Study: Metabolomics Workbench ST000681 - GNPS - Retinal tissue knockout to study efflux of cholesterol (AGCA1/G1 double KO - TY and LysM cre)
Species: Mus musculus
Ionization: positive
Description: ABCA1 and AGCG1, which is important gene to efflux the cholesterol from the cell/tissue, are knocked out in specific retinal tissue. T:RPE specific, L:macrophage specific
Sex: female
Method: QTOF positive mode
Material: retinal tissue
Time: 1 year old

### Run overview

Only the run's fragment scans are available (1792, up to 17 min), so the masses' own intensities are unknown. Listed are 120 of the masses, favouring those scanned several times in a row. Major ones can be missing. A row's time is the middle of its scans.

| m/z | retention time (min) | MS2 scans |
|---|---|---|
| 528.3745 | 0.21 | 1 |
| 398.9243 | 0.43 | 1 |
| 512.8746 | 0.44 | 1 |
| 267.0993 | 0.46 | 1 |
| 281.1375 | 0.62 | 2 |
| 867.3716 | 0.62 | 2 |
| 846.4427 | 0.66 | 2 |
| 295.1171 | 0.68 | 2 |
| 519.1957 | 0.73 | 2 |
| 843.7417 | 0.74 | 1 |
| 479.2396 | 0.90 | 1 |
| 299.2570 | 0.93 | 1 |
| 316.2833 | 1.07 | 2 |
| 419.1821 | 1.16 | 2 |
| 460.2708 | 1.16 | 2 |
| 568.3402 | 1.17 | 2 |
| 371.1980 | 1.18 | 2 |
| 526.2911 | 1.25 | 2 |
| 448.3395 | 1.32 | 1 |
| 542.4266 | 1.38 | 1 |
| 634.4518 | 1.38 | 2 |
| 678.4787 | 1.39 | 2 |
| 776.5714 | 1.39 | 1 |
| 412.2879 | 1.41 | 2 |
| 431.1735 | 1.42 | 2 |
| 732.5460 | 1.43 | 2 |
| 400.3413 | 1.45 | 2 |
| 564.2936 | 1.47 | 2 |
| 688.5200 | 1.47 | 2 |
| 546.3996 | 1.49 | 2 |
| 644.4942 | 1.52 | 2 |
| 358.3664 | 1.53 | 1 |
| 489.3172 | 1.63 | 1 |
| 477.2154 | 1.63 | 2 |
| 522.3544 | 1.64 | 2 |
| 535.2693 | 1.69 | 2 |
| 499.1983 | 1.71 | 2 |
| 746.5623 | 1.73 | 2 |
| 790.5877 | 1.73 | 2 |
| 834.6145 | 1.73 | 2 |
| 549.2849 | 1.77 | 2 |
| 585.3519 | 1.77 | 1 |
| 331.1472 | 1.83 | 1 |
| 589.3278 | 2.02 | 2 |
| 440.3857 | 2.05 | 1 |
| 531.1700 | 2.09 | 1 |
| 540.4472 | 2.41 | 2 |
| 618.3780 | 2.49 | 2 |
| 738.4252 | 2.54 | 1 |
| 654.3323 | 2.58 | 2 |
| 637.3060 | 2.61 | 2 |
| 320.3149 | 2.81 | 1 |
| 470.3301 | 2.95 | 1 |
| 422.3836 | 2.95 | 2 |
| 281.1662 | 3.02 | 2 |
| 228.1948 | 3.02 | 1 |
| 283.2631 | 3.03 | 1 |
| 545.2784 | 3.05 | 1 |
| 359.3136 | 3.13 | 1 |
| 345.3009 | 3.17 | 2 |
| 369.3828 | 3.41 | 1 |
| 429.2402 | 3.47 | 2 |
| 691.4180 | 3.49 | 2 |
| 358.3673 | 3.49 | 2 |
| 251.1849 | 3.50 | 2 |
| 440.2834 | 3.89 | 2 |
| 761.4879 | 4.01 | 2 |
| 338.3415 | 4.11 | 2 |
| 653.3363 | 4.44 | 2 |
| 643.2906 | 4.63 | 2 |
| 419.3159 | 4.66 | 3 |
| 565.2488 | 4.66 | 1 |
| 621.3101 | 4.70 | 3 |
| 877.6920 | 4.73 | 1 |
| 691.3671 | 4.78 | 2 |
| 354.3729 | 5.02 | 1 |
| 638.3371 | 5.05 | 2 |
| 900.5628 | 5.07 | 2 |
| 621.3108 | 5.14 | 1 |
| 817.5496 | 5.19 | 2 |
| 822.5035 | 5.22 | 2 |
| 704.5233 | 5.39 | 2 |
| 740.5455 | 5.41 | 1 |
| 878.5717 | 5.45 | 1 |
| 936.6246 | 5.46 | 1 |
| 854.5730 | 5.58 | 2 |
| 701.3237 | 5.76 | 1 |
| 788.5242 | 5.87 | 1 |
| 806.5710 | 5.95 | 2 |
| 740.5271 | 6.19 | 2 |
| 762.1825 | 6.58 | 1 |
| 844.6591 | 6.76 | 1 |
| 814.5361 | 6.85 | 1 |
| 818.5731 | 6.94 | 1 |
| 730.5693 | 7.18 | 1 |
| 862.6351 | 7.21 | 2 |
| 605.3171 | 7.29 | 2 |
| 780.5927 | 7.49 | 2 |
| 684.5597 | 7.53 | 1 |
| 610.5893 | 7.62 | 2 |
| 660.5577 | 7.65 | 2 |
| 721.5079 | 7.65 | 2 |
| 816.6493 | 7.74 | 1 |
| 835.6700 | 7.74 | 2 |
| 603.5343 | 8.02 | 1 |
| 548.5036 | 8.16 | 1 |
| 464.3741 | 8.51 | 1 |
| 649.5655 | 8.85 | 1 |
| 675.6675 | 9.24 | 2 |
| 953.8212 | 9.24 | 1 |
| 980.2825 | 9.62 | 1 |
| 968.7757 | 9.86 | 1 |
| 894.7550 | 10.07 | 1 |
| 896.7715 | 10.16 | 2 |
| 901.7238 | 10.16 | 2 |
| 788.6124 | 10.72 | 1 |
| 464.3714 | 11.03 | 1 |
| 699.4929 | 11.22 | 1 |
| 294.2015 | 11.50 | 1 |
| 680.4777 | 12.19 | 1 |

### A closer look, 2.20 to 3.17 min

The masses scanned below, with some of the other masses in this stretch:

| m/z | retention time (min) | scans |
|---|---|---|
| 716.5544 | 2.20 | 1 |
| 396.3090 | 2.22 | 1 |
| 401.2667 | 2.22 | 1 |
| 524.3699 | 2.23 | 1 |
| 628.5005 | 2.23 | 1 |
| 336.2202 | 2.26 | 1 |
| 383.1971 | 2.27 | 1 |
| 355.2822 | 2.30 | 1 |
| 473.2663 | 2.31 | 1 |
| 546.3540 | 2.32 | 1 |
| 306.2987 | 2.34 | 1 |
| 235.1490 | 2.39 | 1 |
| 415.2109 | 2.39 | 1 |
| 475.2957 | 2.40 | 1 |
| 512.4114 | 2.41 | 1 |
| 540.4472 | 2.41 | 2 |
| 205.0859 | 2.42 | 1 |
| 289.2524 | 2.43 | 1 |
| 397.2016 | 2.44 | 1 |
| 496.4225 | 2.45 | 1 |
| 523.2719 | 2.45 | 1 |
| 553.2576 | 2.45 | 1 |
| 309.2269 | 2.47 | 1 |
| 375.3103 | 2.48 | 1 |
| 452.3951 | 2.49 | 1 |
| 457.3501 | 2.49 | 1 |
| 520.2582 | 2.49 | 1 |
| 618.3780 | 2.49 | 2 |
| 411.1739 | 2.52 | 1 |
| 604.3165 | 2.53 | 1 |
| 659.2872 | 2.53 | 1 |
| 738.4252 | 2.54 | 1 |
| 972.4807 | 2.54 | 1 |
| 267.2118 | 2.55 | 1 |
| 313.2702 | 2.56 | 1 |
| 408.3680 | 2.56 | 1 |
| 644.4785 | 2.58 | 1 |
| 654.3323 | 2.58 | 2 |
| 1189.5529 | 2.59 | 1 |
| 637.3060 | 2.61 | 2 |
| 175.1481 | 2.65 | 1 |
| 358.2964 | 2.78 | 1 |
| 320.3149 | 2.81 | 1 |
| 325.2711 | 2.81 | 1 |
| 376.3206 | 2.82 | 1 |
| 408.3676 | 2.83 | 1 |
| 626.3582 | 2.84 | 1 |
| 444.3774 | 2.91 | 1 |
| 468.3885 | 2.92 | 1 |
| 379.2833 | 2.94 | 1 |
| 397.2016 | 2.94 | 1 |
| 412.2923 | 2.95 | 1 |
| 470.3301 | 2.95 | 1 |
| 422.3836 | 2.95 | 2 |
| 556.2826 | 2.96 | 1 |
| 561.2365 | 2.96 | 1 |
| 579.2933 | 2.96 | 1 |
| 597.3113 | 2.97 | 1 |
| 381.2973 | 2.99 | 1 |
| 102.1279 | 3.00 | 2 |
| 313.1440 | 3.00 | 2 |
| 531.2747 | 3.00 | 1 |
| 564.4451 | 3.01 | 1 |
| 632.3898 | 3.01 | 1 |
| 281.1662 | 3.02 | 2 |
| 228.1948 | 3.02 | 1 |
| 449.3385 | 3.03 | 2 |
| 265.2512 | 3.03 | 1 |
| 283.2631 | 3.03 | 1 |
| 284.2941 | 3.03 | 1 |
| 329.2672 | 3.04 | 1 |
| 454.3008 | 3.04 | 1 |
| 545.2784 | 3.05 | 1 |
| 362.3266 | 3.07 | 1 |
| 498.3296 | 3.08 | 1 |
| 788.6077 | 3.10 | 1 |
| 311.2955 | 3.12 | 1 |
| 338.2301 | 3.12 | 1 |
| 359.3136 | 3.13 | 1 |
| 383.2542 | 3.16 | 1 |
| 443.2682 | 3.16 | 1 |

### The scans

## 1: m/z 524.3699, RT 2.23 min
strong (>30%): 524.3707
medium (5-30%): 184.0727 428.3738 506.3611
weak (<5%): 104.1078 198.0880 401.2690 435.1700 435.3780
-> LPC 18:0, C26H54NO7P, [M+H]+; lysophosphatidylcholine by its class-specific fragments. The spectrum gives chain length, not branching or attachment site.
Annotated peaks: 524.3707 C26H55NO7P+ precursor; 506.3611 C26H53NO6P+ (loss of H2O); 428.3738 C25H50NO4+ (loss of CH5O3P); 198.0880 C6H17NO4P+; 184.0727 C5H15NO4P+; 104.1078 C5H14NO+

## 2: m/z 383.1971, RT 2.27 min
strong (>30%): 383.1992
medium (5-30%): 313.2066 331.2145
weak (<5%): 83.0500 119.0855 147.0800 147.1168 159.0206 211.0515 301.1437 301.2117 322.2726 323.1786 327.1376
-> Small ions: 147.1168 C11H15+, 119.0855 C9H11+, 83.0500 C5H7O+.

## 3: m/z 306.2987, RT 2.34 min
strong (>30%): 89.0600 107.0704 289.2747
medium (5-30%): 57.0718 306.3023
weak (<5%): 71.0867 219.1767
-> Ion C17H40NO3+, likely [M+NH4]+ of C17H36O3; structure open. Class: Organooxygen compounds.
Candidates for C17H36O3 [M+NH4]+, with the chance of each: 44% 2-(2-tridecoxyethoxy)ethanol, CCCCCCCCCCCCCOCCOCCO; 3% 2-[2-(11-methyldodecoxy)ethoxy]ethanol, CC(C)CCCCCCCCCCOCCOCCO; 53% not listed
Annotated peaks: 306.3023 C17H40NO3+ precursor; 289.2747 C17H37O3+ (loss of NH3); 107.0704 C4H11O3+ (loss of C13H29N)

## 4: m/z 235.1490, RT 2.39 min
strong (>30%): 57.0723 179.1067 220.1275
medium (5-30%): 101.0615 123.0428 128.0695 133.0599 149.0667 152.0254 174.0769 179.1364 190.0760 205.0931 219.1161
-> Best ion formula, uncertain: C18H19+. A better scan would help confirm this.

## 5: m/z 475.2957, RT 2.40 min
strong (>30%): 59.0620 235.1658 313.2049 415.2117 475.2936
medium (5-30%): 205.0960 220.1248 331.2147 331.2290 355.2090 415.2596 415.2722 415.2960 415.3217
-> Mass differences fit C2H4O2 to 415.2722.

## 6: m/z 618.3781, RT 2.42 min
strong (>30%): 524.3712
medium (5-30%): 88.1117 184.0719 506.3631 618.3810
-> Small ions: 88.1117 C5H14N+. Ranked ion formulas (unconfirmed): C31H57NO9P+, score 0.20.

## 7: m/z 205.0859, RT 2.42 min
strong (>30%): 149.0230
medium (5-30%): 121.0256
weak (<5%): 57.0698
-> The ion is C12H13O3+. Class: Benzene and substituted derivatives.
Annotated peaks: 149.0230 C8H5O3+ (loss of C4H8); 57.0698 C4H9+ (loss of C8H4O3)

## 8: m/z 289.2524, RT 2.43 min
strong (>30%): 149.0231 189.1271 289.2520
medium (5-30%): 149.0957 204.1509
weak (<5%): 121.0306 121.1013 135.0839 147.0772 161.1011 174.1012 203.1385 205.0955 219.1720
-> Best ion formula, uncertain: C20H33O+.
Annotated peaks: 289.2520 C20H33O+ precursor; 204.1509 C14H20O+•; 189.1271 C13H17O+ (loss of C7H16); 149.0957 C10H13O+ (loss of C10H20); 121.1013 C9H13+ (loss of C11H20O)

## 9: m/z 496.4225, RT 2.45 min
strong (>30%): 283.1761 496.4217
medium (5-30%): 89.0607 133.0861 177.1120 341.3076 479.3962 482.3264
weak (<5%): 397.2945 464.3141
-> Ion C26H58NO7+, likely [M+NH4]+ of C26H54O7; structure open. Class: Organooxygen compounds.
Annotated peaks: 496.4217 C26H58NO7+ precursor; 479.3962 C26H55O7+ (loss of NH3); 283.1761 C12H27O7+

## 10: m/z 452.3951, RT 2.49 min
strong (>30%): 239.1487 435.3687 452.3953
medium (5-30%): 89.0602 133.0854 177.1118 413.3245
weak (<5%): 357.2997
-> Ion C24H54NO6+, likely [M+NH4]+ of C24H50O6; structure open. Class: Organooxygen compounds.
Candidates for C24H50O6 [M+NH4]+, with the chance of each: 43% CCCCCCCCCCCCCCOCCOCCOCCOCCOCCO; 5% CCCCCCCCCCCCC(C)OCCOCCOCCOCCOCCO (in silico); 52% not listed
Annotated peaks: 452.3953 C24H54NO6+ precursor; 435.3687 C24H51O6+ (loss of NH3); 357.2997 C21H41O4+; 239.1487 C10H23O6+

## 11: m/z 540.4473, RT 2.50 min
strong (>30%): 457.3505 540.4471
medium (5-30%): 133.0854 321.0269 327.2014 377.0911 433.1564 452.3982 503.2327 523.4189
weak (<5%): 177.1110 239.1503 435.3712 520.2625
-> Best ion formula, uncertain: C28H62NO8+. A better scan would help confirm this.

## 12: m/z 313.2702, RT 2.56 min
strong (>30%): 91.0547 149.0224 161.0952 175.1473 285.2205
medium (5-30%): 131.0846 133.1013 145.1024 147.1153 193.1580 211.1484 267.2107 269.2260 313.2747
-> Small ions: 91.0547 C7H7+.

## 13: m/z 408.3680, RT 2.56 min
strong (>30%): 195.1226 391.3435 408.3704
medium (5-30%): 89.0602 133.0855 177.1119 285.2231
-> Tentatively 2-[2-[2-(2-tetradecoxyethoxy)ethoxy]ethoxy]ethanol, CCCCCCCCCCCCCCOCCOCCOCCOCCO or a related isomer (C22H46O5, [M+NH4]+). Class: Organooxygen compounds.
Annotated peaks: 408.3704 C22H50NO5+ precursor; 391.3435 C22H47O5+ (loss of NH3); 195.1226 C8H19O5+

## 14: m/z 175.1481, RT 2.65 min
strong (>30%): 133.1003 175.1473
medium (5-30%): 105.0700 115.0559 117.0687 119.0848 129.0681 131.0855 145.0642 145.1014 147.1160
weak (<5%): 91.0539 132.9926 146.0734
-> The ion is C13H19+.
Annotated peaks: 175.1473 C13H19+ precursor; 147.1160 C11H15+ (loss of C2H4); 145.1014 C11H13+ (loss of C2H6); 133.1003 C10H13+ (loss of C3H6); 131.0855 C10H11+ (loss of C3H8); 119.0848 C9H11+ (loss of C4H8); 105.0700 C8H9+ (loss of C5H10); 91.0539 C7H7+ (loss of C6H12)

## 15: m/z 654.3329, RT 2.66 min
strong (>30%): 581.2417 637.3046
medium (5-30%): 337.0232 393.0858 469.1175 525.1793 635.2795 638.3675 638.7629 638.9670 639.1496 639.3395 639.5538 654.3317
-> Tentatively CC(C)(C)c1ccc(OP2(=O)OCC3(CO2)COP(=O)(Oc2ccc(C(C)(C)C)cc2C(C)(C)C)OC3)c(C(C)(C)C)c1 (C33H50O8P2, [M+NH4]+).
Candidates for C33H50O8P2 [M+NH4]+, with the chance of each: 52% CC(C)(C)c1ccc(OP2(=O)OCC3(CO2)COP(=O)(Oc2ccc(C(C)(C)C)cc2C(C)(C)C)OC3)c(C(C)(C)C)c1; 48% not listed
Annotated peaks: 654.3317 C33H54NO8P2+ precursor; 637.3046 C33H51O8P2+ (loss of NH3); 581.2417 C29H43O8P2+ (loss of C4H11N); 525.1793 C25H35O8P2+ (loss of C8H19N); 469.1175 C21H27O8P2+ (loss of C12H27N); 393.0858 C15H23O8P2+; 337.0232 C11H15O8P2+

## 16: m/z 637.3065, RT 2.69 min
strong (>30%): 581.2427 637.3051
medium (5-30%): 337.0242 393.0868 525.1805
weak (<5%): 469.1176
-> Comes out with scan 15, and together they fit one molecule, C33H50O8P2, as [M+NH4]+ there and [M+H]+ here. That would make the ion C33H51O8P2+.
Annotated peaks: 637.3051 C33H51O8P2+ precursor; 581.2427 C29H43O8P2+ (loss of C4H8); 525.1805 C25H35O8P2+ (loss of C8H16); 469.1176 C21H27O8P2+ (loss of C12H24); 393.0868 C15H23O8P2+

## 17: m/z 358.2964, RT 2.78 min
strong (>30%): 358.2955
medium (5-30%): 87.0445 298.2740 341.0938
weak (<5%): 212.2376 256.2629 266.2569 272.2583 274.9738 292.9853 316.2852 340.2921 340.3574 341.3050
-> The ion is C20H40NO4+.
Annotated peaks: 358.2955 C20H40NO4+ precursor; 316.2852 C18H38NO3+ (loss of C2H2O); 298.2740 C18H36NO2+ (loss of C2H4O2); 272.2583 C16H34NO2+ (loss of C4H6O2); 256.2629 C16H34NO+ (loss of C4H6O3); 212.2376 C14H30N+ (loss of C6H10O4); 87.0445 C4H7O2+

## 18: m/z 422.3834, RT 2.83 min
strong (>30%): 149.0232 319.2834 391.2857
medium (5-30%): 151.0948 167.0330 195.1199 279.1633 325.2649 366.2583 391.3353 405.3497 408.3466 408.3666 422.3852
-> Best ion formula, uncertain: C23H52NO5+. A better scan would help confirm this.

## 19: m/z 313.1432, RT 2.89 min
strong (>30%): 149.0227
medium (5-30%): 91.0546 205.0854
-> [M+H]+ of C19H20O4; probably Benzyl butyl phthalate, CCCCOC(=O)c1ccccc1C(=O)OCc1ccccc1 or a near isomer.
Candidates for C19H20O4 [M+H]+, with the chance of each: 45% Benzyl butyl phthalate, CCCCOC(=O)c1ccccc1C(=O)OCc1ccccc1; 55% not listed
Annotated peaks: 205.0854 C12H13O3+ (loss of C7H8O); 149.0227 C8H5O3+ (loss of C11H16O); 91.0546 C7H7+

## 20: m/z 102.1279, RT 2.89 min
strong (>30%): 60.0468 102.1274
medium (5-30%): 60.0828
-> Best ion formula, uncertain: C6H16N+. Some main peaks are unassigned, so the spectrum may be mixed.

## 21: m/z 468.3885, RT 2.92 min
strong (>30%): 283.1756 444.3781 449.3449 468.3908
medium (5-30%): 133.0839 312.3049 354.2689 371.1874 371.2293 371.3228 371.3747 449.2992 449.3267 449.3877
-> Best ion formula, uncertain: C24H54NO7+. The call may need more than this one scan. Some main peaks are unassigned, so the spectrum may be mixed.

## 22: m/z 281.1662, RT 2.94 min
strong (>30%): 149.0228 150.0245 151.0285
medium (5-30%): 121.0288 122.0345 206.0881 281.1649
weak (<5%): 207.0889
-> Best ion formula, uncertain: C16H23O4+. The selected precursor is its M+2 isotope peak.

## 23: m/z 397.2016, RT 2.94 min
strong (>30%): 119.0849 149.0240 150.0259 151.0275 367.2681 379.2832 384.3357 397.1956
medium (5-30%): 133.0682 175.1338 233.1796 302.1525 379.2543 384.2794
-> Best ion formula, uncertain: C24H29O5+. Some main peaks are unassigned, so the spectrum may be mixed.

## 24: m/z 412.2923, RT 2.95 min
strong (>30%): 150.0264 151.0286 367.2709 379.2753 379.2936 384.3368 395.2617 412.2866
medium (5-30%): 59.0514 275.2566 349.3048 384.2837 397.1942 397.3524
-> Mass differences fit CH3NO to 367.2709.

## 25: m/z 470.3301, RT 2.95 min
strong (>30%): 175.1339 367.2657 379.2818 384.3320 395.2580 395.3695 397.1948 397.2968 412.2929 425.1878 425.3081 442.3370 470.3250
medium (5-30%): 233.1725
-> Mass differences fit CH3NO to 425.3081.

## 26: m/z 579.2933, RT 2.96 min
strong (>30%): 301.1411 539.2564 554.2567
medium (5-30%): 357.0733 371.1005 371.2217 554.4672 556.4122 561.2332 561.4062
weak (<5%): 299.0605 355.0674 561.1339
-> Best ion formula, uncertain: C32H44NaO8+. Some main peaks are unassigned, so the spectrum may be mixed.

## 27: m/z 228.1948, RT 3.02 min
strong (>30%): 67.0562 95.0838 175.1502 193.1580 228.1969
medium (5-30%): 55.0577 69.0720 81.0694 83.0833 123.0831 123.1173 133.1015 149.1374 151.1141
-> Best ion formula, uncertain: C13H26NO2+. The call may need more than this one scan.

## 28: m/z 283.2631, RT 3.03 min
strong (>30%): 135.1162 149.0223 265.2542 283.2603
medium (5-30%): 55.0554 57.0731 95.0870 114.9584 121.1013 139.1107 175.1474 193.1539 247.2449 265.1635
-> Not annotated.

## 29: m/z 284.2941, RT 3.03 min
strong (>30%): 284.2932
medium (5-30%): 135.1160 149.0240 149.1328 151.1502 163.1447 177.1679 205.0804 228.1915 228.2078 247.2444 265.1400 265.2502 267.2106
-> Best ion formula, uncertain: C18H38NO+. A better scan would help confirm this.

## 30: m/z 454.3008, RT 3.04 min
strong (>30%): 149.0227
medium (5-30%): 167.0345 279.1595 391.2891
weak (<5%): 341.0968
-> Ranked ion formulas (unconfirmed): C25H44NO4S+, score 0.16.

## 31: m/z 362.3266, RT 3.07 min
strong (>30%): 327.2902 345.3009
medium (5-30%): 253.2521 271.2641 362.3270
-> Likely the lipid MG 17:0 (C20H40O4, [M+NH4]+).
Annotated peaks: 362.3270 C20H44NO4+ precursor; 345.3009 C20H41O4+ (loss of NH3); 327.2902 C20H39O3+ (loss of H2O + NH3); 271.2641 C17H35O2+ (loss of C3H9NO2); 253.2521 C17H33O+

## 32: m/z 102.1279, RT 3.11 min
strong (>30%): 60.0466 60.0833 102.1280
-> Best ion formula, uncertain: C6H16N+. Some main peaks are unassigned, so the spectrum may be mixed.

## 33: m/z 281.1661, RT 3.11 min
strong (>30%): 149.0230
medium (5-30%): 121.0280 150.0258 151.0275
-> Ion C16H23O4+, likely [M+H]+ of C16H22O4; structure open. Class: Benzene and substituted derivatives. The selected precursor is its M+2 isotope peak.

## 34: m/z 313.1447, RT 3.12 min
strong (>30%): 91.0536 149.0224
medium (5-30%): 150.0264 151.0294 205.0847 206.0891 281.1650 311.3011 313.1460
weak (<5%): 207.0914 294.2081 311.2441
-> [M+H]+ of C19H20O4; probably Benzyl butyl phthalate, CCCCOC(=O)c1ccccc1C(=O)OCc1ccccc1 or a near isomer. Class: Benzene and substituted derivatives.
Candidates for C19H20O4 [M+H]+, with the chance of each: 19% Benzyl butyl phthalate, CCCCOC(=O)c1ccccc1C(=O)OCc1ccccc1; 6% 1-O-butyl 2-O-(3-methylphenyl) benzene-1,2-dicarboxylate, CCCCOC(=O)c1ccccc1C(=O)Oc1cccc(C)c1; 3% 1-O-butyl 2-O-(2-methylphenyl) benzene-1,2-dicarboxylate, CCCCOC(=O)c1ccccc1C(=O)Oc1ccccc1C; 72% not listed
Annotated peaks: 313.1460 C19H21O4+ precursor; 205.0847 C12H13O3+ (loss of C7H8O); 149.0224 C8H5O3+ (loss of C11H16O); 91.0536 C7H7+

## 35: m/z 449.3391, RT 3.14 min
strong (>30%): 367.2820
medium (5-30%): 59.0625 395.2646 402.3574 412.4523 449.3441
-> Ranked ion formulas (unconfirmed): C26H45N2O4+, score 0.12.

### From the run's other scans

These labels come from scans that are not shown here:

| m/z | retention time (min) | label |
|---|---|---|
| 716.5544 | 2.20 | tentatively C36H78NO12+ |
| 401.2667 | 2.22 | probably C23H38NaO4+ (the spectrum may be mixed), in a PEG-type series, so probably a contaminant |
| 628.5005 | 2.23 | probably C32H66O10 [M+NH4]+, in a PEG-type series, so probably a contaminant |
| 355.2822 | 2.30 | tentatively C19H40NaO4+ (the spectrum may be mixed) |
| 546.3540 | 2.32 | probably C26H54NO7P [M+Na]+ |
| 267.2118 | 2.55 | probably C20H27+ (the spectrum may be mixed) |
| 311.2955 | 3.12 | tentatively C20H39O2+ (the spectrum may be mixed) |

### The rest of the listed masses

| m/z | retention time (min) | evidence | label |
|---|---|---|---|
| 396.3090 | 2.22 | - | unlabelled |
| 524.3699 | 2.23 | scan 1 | LPC 18:0, C26H54NO7P [M+H]+ |
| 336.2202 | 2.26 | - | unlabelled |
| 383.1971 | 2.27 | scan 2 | unlabelled |
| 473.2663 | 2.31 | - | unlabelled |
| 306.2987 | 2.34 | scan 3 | probably C17H36O3 [M+NH4]+ |
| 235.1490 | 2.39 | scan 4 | tentatively C18H19+ |
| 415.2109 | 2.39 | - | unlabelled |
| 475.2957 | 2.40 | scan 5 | unlabelled |
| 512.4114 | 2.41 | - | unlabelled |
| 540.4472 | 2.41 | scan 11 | tentatively C28H62NO8+, in a PEG-type series, so probably a contaminant |
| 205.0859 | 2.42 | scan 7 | C12H13O3+ |
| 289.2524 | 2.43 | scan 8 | tentatively C20H33O+ |
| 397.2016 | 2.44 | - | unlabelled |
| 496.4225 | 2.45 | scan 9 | probably C26H54O7 [M+NH4]+, in a PEG-type series, so probably a contaminant |
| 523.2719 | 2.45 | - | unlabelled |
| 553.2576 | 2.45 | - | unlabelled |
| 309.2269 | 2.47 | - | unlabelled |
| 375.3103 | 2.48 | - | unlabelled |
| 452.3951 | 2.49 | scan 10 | probably C24H50O6 [M+NH4]+, in a PEG-type series, so probably a contaminant |
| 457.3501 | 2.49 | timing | probably [M+Na]+ of the molecule that gives 452.3951 (C24H50O6), in a PEG-type series, so probably a contaminant |
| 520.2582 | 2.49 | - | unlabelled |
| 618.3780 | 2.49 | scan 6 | unlabelled |
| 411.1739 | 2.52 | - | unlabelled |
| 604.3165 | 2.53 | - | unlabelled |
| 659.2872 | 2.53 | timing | probably [M+Na]+ of the molecule that gives 654.3323 (C33H50O8P2), usually a lab contaminant |
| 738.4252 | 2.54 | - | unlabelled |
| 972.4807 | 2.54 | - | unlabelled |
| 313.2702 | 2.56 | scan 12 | unlabelled |
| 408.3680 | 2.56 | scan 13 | tentatively 2-[2-[2-(2-tetradecoxyethoxy)ethoxy]ethoxy]ethanol or an isomer, C22H46O5 [M+NH4]+, usually a lab contaminant |
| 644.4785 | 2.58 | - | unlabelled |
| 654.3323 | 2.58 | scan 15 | tentatively CC(C)(C)c1ccc(OP2(=O)OCC3(CO2)COP(=O)(Oc2ccc(C(C)(C)C)cc2C(C)(C)C)OC3)c(C(C)(C)C)c1, C33H50O8P2 [M+NH4]+, usually a lab contaminant |
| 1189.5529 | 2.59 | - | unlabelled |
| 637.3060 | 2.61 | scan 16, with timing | probably [M+H]+ of the molecule that gives 654.3323 (C33H50O8P2), usually a lab contaminant |
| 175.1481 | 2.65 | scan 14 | C13H19+ |
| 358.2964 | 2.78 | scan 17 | C20H40NO4+ |
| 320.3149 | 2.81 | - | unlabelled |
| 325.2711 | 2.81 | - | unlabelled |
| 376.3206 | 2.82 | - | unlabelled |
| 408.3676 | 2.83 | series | likely an ethoxylated polymer, in a series with steps of C2H4O |
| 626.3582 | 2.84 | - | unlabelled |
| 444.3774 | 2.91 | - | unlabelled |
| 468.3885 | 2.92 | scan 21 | tentatively C24H54NO7+ (the spectrum may be mixed) |
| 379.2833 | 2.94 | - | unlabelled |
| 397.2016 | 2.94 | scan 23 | tentatively C24H29O5+ (the spectrum may be mixed) |
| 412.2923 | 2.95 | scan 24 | unlabelled |
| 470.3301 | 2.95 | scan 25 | unlabelled |
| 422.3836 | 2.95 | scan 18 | tentatively C23H52NO5+ |
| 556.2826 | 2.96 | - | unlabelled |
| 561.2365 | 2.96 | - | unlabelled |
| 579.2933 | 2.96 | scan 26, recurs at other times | tentatively C32H44NaO8+ (the spectrum may be mixed) (perhaps background, or a peak's tail) |
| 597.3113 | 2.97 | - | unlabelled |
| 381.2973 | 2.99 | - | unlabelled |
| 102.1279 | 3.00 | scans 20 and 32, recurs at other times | tentatively C6H16N+ (the spectrum may be mixed) (perhaps background, or a peak's tail) |
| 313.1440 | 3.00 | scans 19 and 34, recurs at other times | likely Benzyl butyl phthalate or an isomer, C19H20O4 [M+H]+, usually a lab contaminant (perhaps background, or a peak's tail) |
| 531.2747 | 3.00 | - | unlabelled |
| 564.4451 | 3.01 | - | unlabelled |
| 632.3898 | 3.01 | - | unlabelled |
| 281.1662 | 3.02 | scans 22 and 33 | perhaps an isotope peak of C16H23O4+ |
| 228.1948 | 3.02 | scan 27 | tentatively C13H26NO2+ |
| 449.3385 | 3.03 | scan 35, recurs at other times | unlabelled (perhaps background, or a peak's tail) |
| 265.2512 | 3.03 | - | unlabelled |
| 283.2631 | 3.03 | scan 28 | unlabelled |
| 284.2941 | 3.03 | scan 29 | tentatively C18H38NO+ |
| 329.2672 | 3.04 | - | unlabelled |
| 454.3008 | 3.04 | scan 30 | unlabelled |
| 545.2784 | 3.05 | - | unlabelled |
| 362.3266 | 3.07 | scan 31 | likely MG 17:0, C20H40O4 [M+NH4]+ |
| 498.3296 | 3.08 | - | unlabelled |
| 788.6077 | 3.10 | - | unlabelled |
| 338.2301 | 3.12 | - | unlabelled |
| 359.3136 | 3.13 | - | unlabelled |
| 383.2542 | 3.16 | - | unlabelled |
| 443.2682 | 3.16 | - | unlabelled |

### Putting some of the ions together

- At 2.49 min, 2 masses probably come from one molecule, C24H50O6, in a PEG-type series, so probably a contaminant: 452.3951 [M+NH4]+ and 457.3501 [M+Na]+.
- At 2.58 min, 3 masses probably come from one molecule, tentatively CC(C)(C)c1ccc(OP2(=O)OCC3(CO2)COP(=O)(Oc2ccc(C(C)(C)C)cc2C(C)(C)C)OC3)c(C(C)(C)C)c1 (C33H50O8P2), usually a lab contaminant: 654.3323 [M+NH4]+, 637.3060 [M+H]+ and 659.2872 [M+Na]+.